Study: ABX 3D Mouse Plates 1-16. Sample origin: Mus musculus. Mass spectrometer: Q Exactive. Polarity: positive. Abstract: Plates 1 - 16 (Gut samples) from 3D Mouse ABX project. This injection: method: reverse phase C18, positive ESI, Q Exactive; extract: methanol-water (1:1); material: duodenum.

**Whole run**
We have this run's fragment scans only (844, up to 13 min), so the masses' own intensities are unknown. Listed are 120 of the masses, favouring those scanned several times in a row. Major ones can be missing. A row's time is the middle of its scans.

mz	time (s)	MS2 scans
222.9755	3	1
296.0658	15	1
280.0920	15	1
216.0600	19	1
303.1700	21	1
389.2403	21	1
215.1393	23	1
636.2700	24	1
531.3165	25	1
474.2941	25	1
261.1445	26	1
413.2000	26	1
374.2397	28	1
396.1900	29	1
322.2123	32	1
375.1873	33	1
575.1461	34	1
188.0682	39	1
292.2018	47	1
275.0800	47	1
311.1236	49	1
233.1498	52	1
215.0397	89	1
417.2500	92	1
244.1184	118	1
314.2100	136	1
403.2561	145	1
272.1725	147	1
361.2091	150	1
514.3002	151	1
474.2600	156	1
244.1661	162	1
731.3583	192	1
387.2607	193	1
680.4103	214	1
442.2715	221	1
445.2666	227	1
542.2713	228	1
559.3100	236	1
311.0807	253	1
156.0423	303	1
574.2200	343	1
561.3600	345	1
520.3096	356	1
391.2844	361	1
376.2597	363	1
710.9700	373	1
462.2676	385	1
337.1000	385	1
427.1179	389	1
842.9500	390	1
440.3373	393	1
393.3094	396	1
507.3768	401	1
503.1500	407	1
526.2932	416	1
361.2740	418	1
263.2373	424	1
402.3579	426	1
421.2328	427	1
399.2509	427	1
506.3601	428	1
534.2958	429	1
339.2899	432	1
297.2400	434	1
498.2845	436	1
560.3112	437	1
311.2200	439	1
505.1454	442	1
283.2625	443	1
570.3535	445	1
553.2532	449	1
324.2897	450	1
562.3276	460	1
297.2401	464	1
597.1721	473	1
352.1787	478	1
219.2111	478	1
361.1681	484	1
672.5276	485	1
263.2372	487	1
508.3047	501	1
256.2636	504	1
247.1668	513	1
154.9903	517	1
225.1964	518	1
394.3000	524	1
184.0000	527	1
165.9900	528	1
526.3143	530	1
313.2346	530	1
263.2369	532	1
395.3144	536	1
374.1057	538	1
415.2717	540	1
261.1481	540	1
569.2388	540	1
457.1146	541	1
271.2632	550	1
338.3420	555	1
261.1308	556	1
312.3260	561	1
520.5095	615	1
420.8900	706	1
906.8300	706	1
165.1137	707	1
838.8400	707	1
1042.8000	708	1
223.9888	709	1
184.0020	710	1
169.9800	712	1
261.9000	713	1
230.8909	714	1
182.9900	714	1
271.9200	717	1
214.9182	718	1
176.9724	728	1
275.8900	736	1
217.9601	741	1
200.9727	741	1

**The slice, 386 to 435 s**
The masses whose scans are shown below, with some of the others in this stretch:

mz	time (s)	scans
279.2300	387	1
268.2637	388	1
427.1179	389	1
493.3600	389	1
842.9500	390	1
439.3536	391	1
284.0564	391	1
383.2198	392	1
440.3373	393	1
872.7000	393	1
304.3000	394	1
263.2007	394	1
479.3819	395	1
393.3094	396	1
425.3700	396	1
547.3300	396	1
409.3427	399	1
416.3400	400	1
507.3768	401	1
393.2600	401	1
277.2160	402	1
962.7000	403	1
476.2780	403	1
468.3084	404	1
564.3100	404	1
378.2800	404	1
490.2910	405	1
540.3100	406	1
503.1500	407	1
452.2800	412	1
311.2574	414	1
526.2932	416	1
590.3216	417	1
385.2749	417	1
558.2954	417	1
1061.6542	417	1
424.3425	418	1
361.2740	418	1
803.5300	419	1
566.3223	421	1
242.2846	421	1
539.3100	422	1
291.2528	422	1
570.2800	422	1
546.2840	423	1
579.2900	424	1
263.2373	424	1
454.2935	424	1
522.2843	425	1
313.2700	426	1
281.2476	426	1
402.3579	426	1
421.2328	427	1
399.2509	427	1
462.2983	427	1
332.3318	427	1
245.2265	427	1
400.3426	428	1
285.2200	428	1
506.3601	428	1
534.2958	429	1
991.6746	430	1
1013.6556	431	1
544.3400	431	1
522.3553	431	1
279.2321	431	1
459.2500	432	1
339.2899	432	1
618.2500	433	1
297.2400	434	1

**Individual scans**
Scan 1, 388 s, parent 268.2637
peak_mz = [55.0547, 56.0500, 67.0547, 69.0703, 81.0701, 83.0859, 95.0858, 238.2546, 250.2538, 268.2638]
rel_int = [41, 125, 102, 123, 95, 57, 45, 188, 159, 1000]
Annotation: Ion formula C17H34NO+; adduct and structure open.
Peak assignments:
  55.0547 C4H7+
  56.0500 C3H6N+
  67.0547 C5H7+
  69.0703 C5H9+ (loss of C12H25NO)
  81.0701 C6H9+ (loss of C11H25NO)
  83.0859 C6H11+ (loss of C11H23NO)
  95.0858 C7H11+ (loss of C10H23NO)
  250.2538 C17H32N+ (loss of H2O)
  268.2638 precursor

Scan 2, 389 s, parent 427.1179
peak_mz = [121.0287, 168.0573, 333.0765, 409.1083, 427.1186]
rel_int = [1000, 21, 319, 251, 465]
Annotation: Tentative composition C26H19O6+.
Peak assignments:
  121.0287 C7H5O2+
  333.0765 C20H13O5+ (loss of C6H6O)
  409.1083 C26H17O5+ (loss of H2O)
  427.1186 precursor

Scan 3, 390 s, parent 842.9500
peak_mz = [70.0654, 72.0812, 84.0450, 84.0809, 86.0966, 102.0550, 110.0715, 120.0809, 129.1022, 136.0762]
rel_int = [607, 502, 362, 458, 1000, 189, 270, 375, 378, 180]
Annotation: Fragments with one fitting formula: 136.0762 C8H10NO+, 129.1022 C6H13N2O+, 120.0809 C8H10N+, 110.0715 C5H8N3+, 102.0550 C4H8NO2+, 86.0966 C5H12N+, 84.0809 C5H10N+, 84.0450 C4H6NO+, 72.0812 C4H10N+, 70.0654 C4H8N+. Often a marker: 136.0762 (tyrosine immonium), 120.0809 (phenylalanine immonium), 110.0715 (histidine immonium); isomers are possible. No formula scored well. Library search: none.

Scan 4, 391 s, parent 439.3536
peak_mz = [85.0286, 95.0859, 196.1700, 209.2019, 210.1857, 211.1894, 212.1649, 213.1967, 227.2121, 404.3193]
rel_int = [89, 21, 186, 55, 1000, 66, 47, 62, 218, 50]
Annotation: Ion formula C25H47N2O4+; adduct and structure open.
Peak assignments:
  85.0286 C4H5O2+
  196.1700 C12H22NO+
  209.2019 C13H25N2+
  210.1857 C13H24NO+
  212.1649 C12H22NO2+
  213.1967 C12H25N2O+
  227.2121 C13H27N2O+

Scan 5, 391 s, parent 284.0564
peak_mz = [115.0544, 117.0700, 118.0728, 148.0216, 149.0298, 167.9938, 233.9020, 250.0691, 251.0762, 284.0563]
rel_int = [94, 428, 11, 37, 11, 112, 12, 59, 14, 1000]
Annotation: C16H14NS2+; most likely C16H13NS2 as [M+H]+. No structure assigned.
Peak assignments:
  115.0544 C9H7+ (loss of C7H7NS2)
  117.0700 C9H9+ (loss of C7H5NS2)
  148.0216 C8H6NS+ (loss of C8H8S)
  167.9938 C7H6NS2+ (loss of C9H8)
  250.0691 C16H12NS+ (loss of H2S)
  284.0563 precursor

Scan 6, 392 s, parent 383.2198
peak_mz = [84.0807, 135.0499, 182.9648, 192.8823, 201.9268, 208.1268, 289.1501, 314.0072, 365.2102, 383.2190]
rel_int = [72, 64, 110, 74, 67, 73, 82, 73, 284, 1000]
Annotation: Neutral losses: H2O to 365.2102. Fragments with one fitting formula: 84.0807 C5H10N+. Often a marker: 84.0807 (lysine or pipecolate immonium); isomers are possible. No formula scored well. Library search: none.

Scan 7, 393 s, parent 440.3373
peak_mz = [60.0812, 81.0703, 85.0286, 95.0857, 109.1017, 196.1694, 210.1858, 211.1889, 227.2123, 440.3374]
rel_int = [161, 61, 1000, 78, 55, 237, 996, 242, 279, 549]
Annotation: Lipid: CAR 18:2;O (C25H45NO5, [M+H]+). Only the carbons, unsaturation and extra oxygens of the chain are known.
Peak assignments:
  60.0812 C3H10N+
  81.0703 C6H9+
  85.0286 C4H5O2+
  95.0857 C7H11+
  109.1017 C8H13+
  196.1694 C12H22NO+
  210.1858 C13H24NO+
  440.3374 precursor

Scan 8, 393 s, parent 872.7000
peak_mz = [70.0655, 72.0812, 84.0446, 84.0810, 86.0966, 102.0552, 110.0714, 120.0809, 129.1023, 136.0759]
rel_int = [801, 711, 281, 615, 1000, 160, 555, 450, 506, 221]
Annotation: Fragments with one fitting formula: 136.0759 C8H10NO+, 129.1023 C6H13N2O+, 120.0809 C8H10N+, 110.0714 C5H8N3+, 102.0552 C4H8NO2+, 86.0966 C5H12N+, 84.0810 C5H10N+, 84.0446 C4H6NO+, 72.0812 C4H10N+, 70.0655 C4H8N+. Often a marker: 136.0759 (tyrosine immonium), 120.0809 (phenylalanine immonium), 110.0714 (histidine immonium); isomers are possible. No formula scored well. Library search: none.

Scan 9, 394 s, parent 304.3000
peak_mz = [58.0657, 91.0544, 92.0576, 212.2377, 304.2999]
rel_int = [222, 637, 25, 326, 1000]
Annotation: [M]+ of C21H38N: Benzododecinium, CCCCCCCCCCCC[N+](C)(C)Cc1ccccc1, or an isomer much like it. Class: Benzene and substituted derivatives.
Peak assignments:
  58.0657 C3H8N+
  91.0544 C7H7+
  212.2377 C14H30N+ (loss of C7H8)
  304.2999 precursor

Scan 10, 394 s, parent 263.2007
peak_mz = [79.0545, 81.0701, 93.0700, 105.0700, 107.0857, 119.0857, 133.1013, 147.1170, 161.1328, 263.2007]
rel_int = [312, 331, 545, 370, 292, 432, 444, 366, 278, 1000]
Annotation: Tentatively the lipid FA 17:3;O (C17H28O3, [M+H-H2O]+).
Peak assignments:
  79.0545 C6H7+ (loss of C11H20O2)
  81.0701 C6H9+ (loss of C11H18O2)
  93.0700 C7H9+ (loss of C10H18O2)
  105.0700 C8H9+ (loss of C9H18O2)
  107.0857 C8H11+ (loss of C9H16O2)
  119.0857 C9H11+ (loss of C8H16O2)
  133.1013 C10H13+ (loss of C7H14O2)
  147.1170 C11H15+ (loss of C6H12O2)
  161.1328 C12H17+ (loss of C5H10O2)
  263.2007 precursor

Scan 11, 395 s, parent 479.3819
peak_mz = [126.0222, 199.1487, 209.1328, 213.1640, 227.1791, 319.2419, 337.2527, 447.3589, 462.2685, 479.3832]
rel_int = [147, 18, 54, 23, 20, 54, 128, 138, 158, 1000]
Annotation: No formula scored well. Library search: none.

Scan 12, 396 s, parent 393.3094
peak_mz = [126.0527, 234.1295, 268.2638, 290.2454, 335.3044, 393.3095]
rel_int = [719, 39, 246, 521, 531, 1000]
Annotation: C21H42N2NaO3+; most likely C21H42N2O3 as [M+Na]+. No structure assigned. Class: Carboxylic acids and derivatives.
Candidates for C21H42N2O3 [M+Na]+, with the chance of each:
  Myristamidopropyl betaine, CCCCCCCCCCCCCC(=O)NCCC[N+](C)(C)CC(=O)[O-], p=0.37
  not listed, p=0.63
Peak assignments:
  126.0527 C4H9NNaO2+
  268.2638 C17H34NO+ (loss of C4H8NNaO2)
  290.2454 C17H33NNaO+ (loss of C4H9NO2)
  335.3044 C19H40N2NaO+ (loss of C2H2O2)
  393.3095 precursor

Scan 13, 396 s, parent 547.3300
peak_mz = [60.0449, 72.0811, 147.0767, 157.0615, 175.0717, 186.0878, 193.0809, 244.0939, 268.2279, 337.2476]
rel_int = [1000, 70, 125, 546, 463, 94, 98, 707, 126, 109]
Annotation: Fragments with one fitting formula: 157.0615 C6H9N2O3+, 147.0767 C5H11N2O3+, 72.0811 C4H10N+, 60.0449 C2H6NO+. No formula scored well. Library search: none.

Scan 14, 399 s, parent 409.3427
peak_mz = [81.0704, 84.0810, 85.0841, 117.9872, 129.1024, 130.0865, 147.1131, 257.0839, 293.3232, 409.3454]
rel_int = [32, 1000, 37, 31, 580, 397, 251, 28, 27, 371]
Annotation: Lipid FA 18:2 amide of lysine (C24H44N2O3, [M+H]+), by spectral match. The chain is known only by its carbons and double bonds. Belongs to N-acyl amide.
Peak assignments:
  81.0704 C6H9+
  84.0810 C5H10N+
  129.1024 C6H13N2O+
  130.0865 C6H12NO2+
  147.1131 C6H15N2O2+
  409.3454 precursor

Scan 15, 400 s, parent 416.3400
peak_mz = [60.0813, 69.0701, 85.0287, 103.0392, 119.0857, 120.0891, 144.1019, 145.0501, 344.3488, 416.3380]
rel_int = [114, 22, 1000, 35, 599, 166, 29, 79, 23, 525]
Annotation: Fragments with one fitting formula: 145.0501 C6H9O4+, 119.0857 C9H11+, 85.0287 C4H5O2+, 60.0813 C3H10N+. Often a marker: 85.0287 (the acylcarnitine marker); isomers are possible. No formula scored well. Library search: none.

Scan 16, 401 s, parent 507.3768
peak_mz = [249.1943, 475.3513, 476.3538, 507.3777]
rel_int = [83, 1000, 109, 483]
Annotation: Tentative composition C27H52N2NaO5+.
Candidates for C27H52N2O5 [M+Na]+, with the chance of each:
  CCCCCCCCCCCCCC=CC(O)C(CO)NC(=O)CCCCCCNC(=O)OC, p=0.11
  not listed, p=0.89
Peak assignments:
  249.1943 C13H26N2NaO+
  475.3513 C26H48N2NaO4+ (loss of CH4O)
  507.3777 precursor

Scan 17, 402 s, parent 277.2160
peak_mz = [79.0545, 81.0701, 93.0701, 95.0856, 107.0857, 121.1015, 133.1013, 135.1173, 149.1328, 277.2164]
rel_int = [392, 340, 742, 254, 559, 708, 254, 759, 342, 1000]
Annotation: Ion formula C18H29O2+; adduct and structure open. Class: Fatty Acyls.
Peak assignments:
  79.0545 C6H7+ (loss of C12H22O2)
  81.0701 C6H9+ (loss of C12H20O2)
  93.0701 C7H9+ (loss of C11H20O2)
  95.0856 C7H11+ (loss of C11H18O2)
  107.0857 C8H11+ (loss of C10H18O2)
  121.1015 C9H13+ (loss of C9H16O2)
  133.1013 C10H13+ (loss of C8H16O2)
  135.1173 C10H15+ (loss of C8H14O2)
  149.1328 C11H17+ (loss of C7H12O2)
  277.2164 precursor

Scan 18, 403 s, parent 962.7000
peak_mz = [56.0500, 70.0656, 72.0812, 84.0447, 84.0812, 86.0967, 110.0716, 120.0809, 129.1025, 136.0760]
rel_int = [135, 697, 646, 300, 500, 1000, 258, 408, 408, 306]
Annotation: Tentative composition C48H100NO17+. The call may need more than this one scan.

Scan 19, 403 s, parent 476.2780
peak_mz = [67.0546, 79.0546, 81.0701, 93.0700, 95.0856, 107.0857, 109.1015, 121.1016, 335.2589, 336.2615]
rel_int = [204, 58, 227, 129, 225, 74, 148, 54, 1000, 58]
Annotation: Level 3: LPE 18:3 | C23H42NO7P | [M+H]+. The chain is known only by its carbons and double bonds.
Peak assignments:
  67.0546 C5H7+
  79.0546 C6H7+
  81.0701 C6H9+
  93.0700 C7H9+
  95.0856 C7H11+
  107.0857 C8H11+
  109.1015 C8H13+
  121.1016 C9H13+
  335.2589 C21H35O3+ (loss of C2H8NO4P)

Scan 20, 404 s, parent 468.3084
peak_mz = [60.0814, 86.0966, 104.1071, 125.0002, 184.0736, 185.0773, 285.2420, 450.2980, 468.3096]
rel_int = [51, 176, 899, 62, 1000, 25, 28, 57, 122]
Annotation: [M+H]+ of LPC 14:0, C22H46NO7P (rule-based lipid annotation). The spectrum gives chain length, not branching or attachment site.
Peak assignments:
  60.0814 C3H10N+
  86.0966 C5H12N+
  104.1071 C5H14NO+
  125.0002 C2H6O4P+
  184.0736 C5H15NO4P+
  450.2980 C22H45NO6P+ (loss of H2O)
  468.3096 precursor

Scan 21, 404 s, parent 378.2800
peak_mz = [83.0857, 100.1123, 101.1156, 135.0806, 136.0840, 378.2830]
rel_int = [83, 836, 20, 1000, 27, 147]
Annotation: Tentative formulas, best first: C26H36NO+ 0.78. The first would be C26H35NO as [M+H]+. Under C26H36NO+: fragments: 135.0806 C9H11O+, 100.1123 C6H14N+, 83.0857 C6H11+. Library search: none.

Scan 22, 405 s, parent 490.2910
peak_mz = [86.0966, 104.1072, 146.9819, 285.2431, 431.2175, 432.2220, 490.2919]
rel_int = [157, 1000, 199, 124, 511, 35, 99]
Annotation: Elutes with scan 20, and together they fit one molecule, C22H46NO7P, as [M+H]+ there and [M+Na]+ here. C22H46NO7P, seen as [M+Na]+: LPC 14:0. The spectrum gives chain length, not branching or attachment site. (lysophosphatidylcholine).
Peak assignments:
  86.0966 C5H12N+
  104.1072 C5H14NO+
  146.9819 C2H5NaO4P+
  285.2431 C17H33O3+
  431.2175 C19H37NaO7P+ (loss of C3H9N)
  490.2919 precursor

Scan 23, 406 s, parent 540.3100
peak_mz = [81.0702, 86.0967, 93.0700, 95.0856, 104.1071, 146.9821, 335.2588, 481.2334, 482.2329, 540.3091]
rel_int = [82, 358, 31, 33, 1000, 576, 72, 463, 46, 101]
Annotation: Fragments with one fitting formula: 104.1071 C5H14NO+, 86.0967 C5H12N+, 81.0702 C6H9+. Often a marker: 104.1071 (choline), 86.0967 (leucine or isoleucine immonium); isomers are possible. No formula scored well. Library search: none.

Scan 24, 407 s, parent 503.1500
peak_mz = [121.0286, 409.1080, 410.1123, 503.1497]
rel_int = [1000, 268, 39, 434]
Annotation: C32H23O6+; most likely C32H22O6 as [M+H]+. No structure assigned. Class: Benzene and substituted derivatives.
Peak assignments:
  121.0286 C7H5O2+
  409.1080 C26H17O5+ (loss of C6H6O)
  503.1497 precursor

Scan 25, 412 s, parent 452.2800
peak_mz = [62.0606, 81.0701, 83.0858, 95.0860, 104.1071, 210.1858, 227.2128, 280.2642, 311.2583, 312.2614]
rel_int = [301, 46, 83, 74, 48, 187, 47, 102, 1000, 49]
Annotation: Tentatively the lipid LPE 16:1 (C21H42NO7P, [M+H]+).
Peak assignments:
  62.0606 C2H8NO+
  81.0701 C6H9+
  83.0858 C6H11+
  95.0860 C7H11+
  104.1071 C5H14NO+
  210.1858 C13H24NO+
  280.2642 C18H34NO+ (loss of C3H9O6P)
  311.2583 C19H35O3+ (loss of C2H8NO4P)

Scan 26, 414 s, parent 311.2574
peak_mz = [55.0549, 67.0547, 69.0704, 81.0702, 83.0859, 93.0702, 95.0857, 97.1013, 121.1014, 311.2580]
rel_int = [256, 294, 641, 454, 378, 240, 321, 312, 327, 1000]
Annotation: Ion formula C19H35O3+; adduct and structure open. Class: Glycerolipids. May be an in-source fragment.
Peak assignments:
  55.0549 C4H7+
  67.0547 C5H7+
  69.0704 C5H9+
  81.0702 C6H9+
  83.0859 C6H11+
  93.0702 C7H9+
  95.0857 C7H11+
  97.1013 C7H13+
  121.1014 C9H13+ (loss of C10H22O3)
  311.2580 precursor

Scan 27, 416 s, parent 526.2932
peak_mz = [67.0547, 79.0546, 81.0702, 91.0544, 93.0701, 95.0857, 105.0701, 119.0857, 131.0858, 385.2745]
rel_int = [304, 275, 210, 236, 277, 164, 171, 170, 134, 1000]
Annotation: Fragments are those of a lysophosphatidylethanolamine. Mass fits LPE 22:6, C27H44NO7P, as [M+H]+.
Peak assignments:
  67.0547 C5H7+
  79.0546 C6H7+
  81.0702 C6H9+
  91.0544 C7H7+
  93.0701 C7H9+
  95.0857 C7H11+
  105.0701 C8H9+
  119.0857 C9H11+
  131.0858 C10H11+
  385.2745 C25H37O3+ (loss of C2H8NO4P)

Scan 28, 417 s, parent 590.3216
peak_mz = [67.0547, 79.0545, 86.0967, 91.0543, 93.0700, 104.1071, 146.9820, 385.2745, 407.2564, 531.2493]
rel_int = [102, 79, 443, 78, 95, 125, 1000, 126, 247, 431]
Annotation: Tentatively the lipid LPC 22:6 (C30H50NO7P, [M+Na]+).
Peak assignments:
  67.0547 C5H7+
  79.0545 C6H7+
  86.0967 C5H12N+
  91.0543 C7H7+
  93.0700 C7H9+
  104.1071 C5H14NO+
  146.9820 C2H5NaO4P+
  385.2745 C25H37O3+
  531.2493 C27H41NaO7P+ (loss of C3H9N)

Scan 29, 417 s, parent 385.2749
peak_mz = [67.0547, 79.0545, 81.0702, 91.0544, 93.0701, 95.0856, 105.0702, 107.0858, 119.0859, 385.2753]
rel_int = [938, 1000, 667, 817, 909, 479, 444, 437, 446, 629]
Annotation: Ion formula C25H37O3+; adduct and structure open.
Peak assignments:
  67.0547 C5H7+
  79.0545 C6H7+
  81.0702 C6H9+
  91.0544 C7H7+
  93.0701 C7H9+
  95.0856 C7H11+
  105.0702 C8H9+
  107.0858 C8H11+
  119.0859 C9H11+
  385.2753 precursor

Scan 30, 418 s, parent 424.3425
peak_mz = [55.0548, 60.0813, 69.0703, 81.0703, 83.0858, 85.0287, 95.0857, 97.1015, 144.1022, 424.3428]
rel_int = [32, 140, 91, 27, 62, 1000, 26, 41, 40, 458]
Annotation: Ion formula C25H46NO4+; adduct and structure open. Class: Fatty Acyls.
Peak assignments:
  60.0813 C3H10N+
  69.0703 C5H9+
  83.0858 C6H11+
  85.0287 C4H5O2+
  97.1015 C7H13+
  424.3428 precursor

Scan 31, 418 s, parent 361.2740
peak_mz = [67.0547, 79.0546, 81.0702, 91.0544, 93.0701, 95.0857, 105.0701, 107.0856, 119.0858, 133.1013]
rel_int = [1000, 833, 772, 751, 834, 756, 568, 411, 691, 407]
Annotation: Ion formula C23H37O3+; adduct and structure open.
Peak assignments:
  67.0547 C5H7+
  79.0546 C6H7+
  81.0702 C6H9+
  91.0544 C7H7+
  93.0701 C7H9+
  95.0857 C7H11+
  105.0701 C8H9+
  107.0856 C8H11+
  119.0858 C9H11+
  133.1013 C10H13+

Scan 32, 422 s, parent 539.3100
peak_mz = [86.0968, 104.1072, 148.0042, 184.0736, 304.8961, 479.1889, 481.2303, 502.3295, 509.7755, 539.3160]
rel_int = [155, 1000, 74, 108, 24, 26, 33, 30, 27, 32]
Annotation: Fragments with one fitting formula: 104.1072 C5H14NO+, 86.0968 C5H12N+. Often a marker: 104.1072 (choline); isomers are possible. No formula scored well. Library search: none.

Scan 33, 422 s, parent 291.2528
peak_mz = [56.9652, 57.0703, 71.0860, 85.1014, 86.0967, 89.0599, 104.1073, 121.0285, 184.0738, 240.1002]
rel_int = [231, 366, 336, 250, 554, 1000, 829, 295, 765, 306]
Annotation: Fragments with one fitting formula: 89.0599 C4H9O2+, 86.0967 C5H12N+, 85.1014 C6H13+, 71.0860 C5H11+, 57.0703 C4H9+. Often a marker: 89.0599 (polyethylene glycol unit); isomers are possible. No formula scored well. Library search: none.

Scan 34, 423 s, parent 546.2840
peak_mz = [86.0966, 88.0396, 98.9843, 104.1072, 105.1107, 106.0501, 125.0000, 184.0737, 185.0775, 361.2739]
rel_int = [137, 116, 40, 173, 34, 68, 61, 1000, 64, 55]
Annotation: Tentative composition C26H45NO9P+. The call may need more than this one scan.
Peak assignments:
  86.0966 C5H12N+
  88.0396 C3H6NO2+
  104.1072 C5H14NO+
  106.0501 C3H8NO3+
  125.0000 C2H6O4P+
  184.0737 C5H15NO4P+
  361.2739 C23H37O3+ (loss of C3H8NO6P)

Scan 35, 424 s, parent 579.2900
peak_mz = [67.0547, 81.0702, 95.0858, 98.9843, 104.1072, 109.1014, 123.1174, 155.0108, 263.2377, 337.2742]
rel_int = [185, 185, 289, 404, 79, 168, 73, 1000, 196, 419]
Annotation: Tentative composition C27H48O11P+. Class: Glycerophospholipids.
Peak assignments:
  67.0547 C5H7+
  81.0702 C6H9+
  95.0858 C7H11+
  98.9843 H4O4P+
  109.1014 C8H13+
  123.1174 C9H15+
  155.0108 C3H8O5P+
  263.2377 C18H31O+
  337.2742 C21H37O3+

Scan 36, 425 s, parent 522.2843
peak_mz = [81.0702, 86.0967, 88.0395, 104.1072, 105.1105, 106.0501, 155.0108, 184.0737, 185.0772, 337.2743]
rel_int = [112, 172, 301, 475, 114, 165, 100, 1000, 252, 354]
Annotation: Fragments with one fitting formula: 106.0501 C3H8NO3+, 104.1072 C5H14NO+, 88.0395 C3H6NO2+, 86.0967 C5H12N+, 81.0702 C6H9+. Often a marker: 104.1072 (choline); isomers are possible. No formula scored well. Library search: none.

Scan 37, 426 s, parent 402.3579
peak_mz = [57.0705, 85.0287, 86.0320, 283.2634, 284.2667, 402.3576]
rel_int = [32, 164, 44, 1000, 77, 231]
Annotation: Tentative composition C23H48NO4+.
Peak assignments:
  85.0287 C4H5O2+
  283.2634 C18H35O2+ (loss of C5H13NO2)
  402.3576 precursor

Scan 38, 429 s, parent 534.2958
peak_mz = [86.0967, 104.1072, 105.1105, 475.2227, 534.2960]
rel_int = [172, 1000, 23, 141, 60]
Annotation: Likely the lipid LPC 16:0 (C24H50NO7P, [M+K]+).
Peak assignments:
  86.0967 C5H12N+
  104.1072 C5H14NO+
  475.2227 C21H41KO7P+ (loss of C3H9N)
  534.2960 precursor

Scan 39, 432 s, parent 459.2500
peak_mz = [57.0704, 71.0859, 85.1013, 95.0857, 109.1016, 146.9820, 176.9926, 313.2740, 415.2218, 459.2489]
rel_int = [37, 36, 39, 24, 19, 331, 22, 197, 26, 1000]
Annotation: Tentative composition C21H41NaO7P+. Class: Glycerophospholipids.
Candidates for C21H41O7P [M+Na]+, with the chance of each:
  CCCCCCCCCCCCCCCC(=O)OCC(O)COP1(=O)OCCO1 (in silico), p=0.12
  not listed, p=0.88
Peak assignments:
  57.0704 C4H9+
  71.0859 C5H11+
  85.1013 C6H13+
  95.0857 C7H11+
  109.1016 C8H13+
  146.9820 C2H5NaO4P+
  176.9926 C3H7NaO5P+
  313.2740 C19H37O3+ (loss of C2H4NaO4P)
  415.2218 C19H37NaO6P+ (loss of C2H4O)
  459.2489 precursor

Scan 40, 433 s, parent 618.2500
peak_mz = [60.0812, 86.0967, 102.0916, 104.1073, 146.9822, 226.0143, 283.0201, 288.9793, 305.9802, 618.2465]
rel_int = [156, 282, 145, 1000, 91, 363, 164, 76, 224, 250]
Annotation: Fragments with one fitting formula: 104.1073 C5H14NO+, 102.0916 C5H12NO+, 86.0967 C5H12N+, 60.0812 C3H10N+. Often a marker: 104.1073 (choline), 86.0967 (leucine or isoleucine immonium); isomers are possible. No formula scored well. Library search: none.

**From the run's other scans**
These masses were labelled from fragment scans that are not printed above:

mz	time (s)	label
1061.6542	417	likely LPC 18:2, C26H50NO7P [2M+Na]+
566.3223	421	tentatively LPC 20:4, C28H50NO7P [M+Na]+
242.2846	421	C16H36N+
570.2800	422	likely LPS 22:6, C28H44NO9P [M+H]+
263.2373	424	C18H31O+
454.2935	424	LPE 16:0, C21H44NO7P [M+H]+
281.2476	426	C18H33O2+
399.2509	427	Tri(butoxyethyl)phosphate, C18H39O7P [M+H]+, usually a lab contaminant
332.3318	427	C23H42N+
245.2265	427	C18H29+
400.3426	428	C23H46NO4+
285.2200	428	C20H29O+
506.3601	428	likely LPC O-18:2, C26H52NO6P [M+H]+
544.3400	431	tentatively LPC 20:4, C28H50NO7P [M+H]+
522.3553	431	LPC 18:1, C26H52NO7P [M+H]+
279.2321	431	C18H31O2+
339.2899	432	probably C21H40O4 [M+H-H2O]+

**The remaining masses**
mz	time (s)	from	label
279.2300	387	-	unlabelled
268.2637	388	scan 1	C17H34NO+
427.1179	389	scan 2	tentatively C26H19O6+
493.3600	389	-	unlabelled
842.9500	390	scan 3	unlabelled
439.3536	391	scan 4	C25H47N2O4+
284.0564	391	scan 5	probably C16H13NS2 [M+H]+
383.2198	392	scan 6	unlabelled
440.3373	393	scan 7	CAR 18:2;O, C25H45NO5 [M+H]+
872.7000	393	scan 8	unlabelled
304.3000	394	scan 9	Benzododecinium or an isomer, C21H38N [M]+, usually a lab contaminant
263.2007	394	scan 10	tentatively FA 17:3;O, C17H28O3 [M+H-H2O]+
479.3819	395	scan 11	unlabelled
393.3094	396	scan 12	probably C21H42N2O3 [M+Na]+
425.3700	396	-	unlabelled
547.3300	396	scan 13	unlabelled
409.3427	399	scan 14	putatively FA 18:2 amide of lysine, C24H44N2O3 [M+H]+
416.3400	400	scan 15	unlabelled
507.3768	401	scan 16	tentatively C27H52N2NaO5+
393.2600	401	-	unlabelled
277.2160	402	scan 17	C18H29O2+
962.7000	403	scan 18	tentatively C48H100NO17+
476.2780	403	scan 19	LPE 18:3, C23H42NO7P [M+H]+
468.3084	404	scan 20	LPC 14:0, C22H46NO7P [M+H]+
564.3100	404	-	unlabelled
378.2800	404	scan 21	unlabelled
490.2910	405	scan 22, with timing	probably [M+Na]+ of the molecule that gives 468.3084 (LPC 14:0)
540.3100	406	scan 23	unlabelled
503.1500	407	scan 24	probably C32H22O6 [M+H]+
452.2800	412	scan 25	tentatively LPE 16:1, C21H42NO7P [M+H]+
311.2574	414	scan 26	C19H35O3+
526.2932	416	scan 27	LPE 22:6, C27H44NO7P [M+H]+
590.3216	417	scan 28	tentatively LPC 22:6, C30H50NO7P [M+Na]+
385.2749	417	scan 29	C25H37O3+
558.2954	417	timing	probably [M+K]+ of the molecule that gives 1061.6542 (likely LPC 18:2)
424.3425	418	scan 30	C25H46NO4+
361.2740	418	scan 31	C23H37O3+
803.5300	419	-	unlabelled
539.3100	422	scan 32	unlabelled
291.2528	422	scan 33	unlabelled
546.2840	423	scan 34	tentatively C26H45NO9P+
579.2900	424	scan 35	tentatively C27H48O11P+
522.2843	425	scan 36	unlabelled
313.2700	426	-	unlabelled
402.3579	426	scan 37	tentatively C23H48NO4+
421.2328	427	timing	probably [M+Na]+ of the molecule that gives 399.2509 (Tri(butoxyethyl)phosphate), usually a lab contaminant
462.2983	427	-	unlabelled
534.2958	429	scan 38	likely LPC 16:0, C24H50NO7P [M+K]+
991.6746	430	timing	probably [2M+H]+ of the molecule that gives 534.2958 (likely LPC 16:0)
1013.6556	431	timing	probably [2M+Na]+ of the molecule that gives 534.2958 (likely LPC 16:0)
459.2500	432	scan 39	tentatively C21H41NaO7P+
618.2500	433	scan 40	unlabelled
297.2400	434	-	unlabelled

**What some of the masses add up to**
- At 404 s, 2 masses probably come from one molecule, LPC 14:0 (C22H46NO7P): 468.3084 [M+H]+ and 490.2910 [M+Na]+.
- At 417 s, 2 masses probably come from one molecule, likely LPC 18:2 (C26H50NO7P): 1061.6542 [2M+Na]+ and 558.2954 [M+K]+.
- At 427 s, 2 masses probably come from one molecule, Tri(butoxyethyl)phosphate (C18H39O7P), usually a lab contaminant: 399.2509 [M+H]+ and 421.2328 [M+Na]+.
- At 429 s, 3 masses probably come from one molecule, likely LPC 16:0 (C24H50NO7P): 534.2958 [M+K]+, 991.6746 [2M+H]+ and 1013.6556 [2M+Na]+.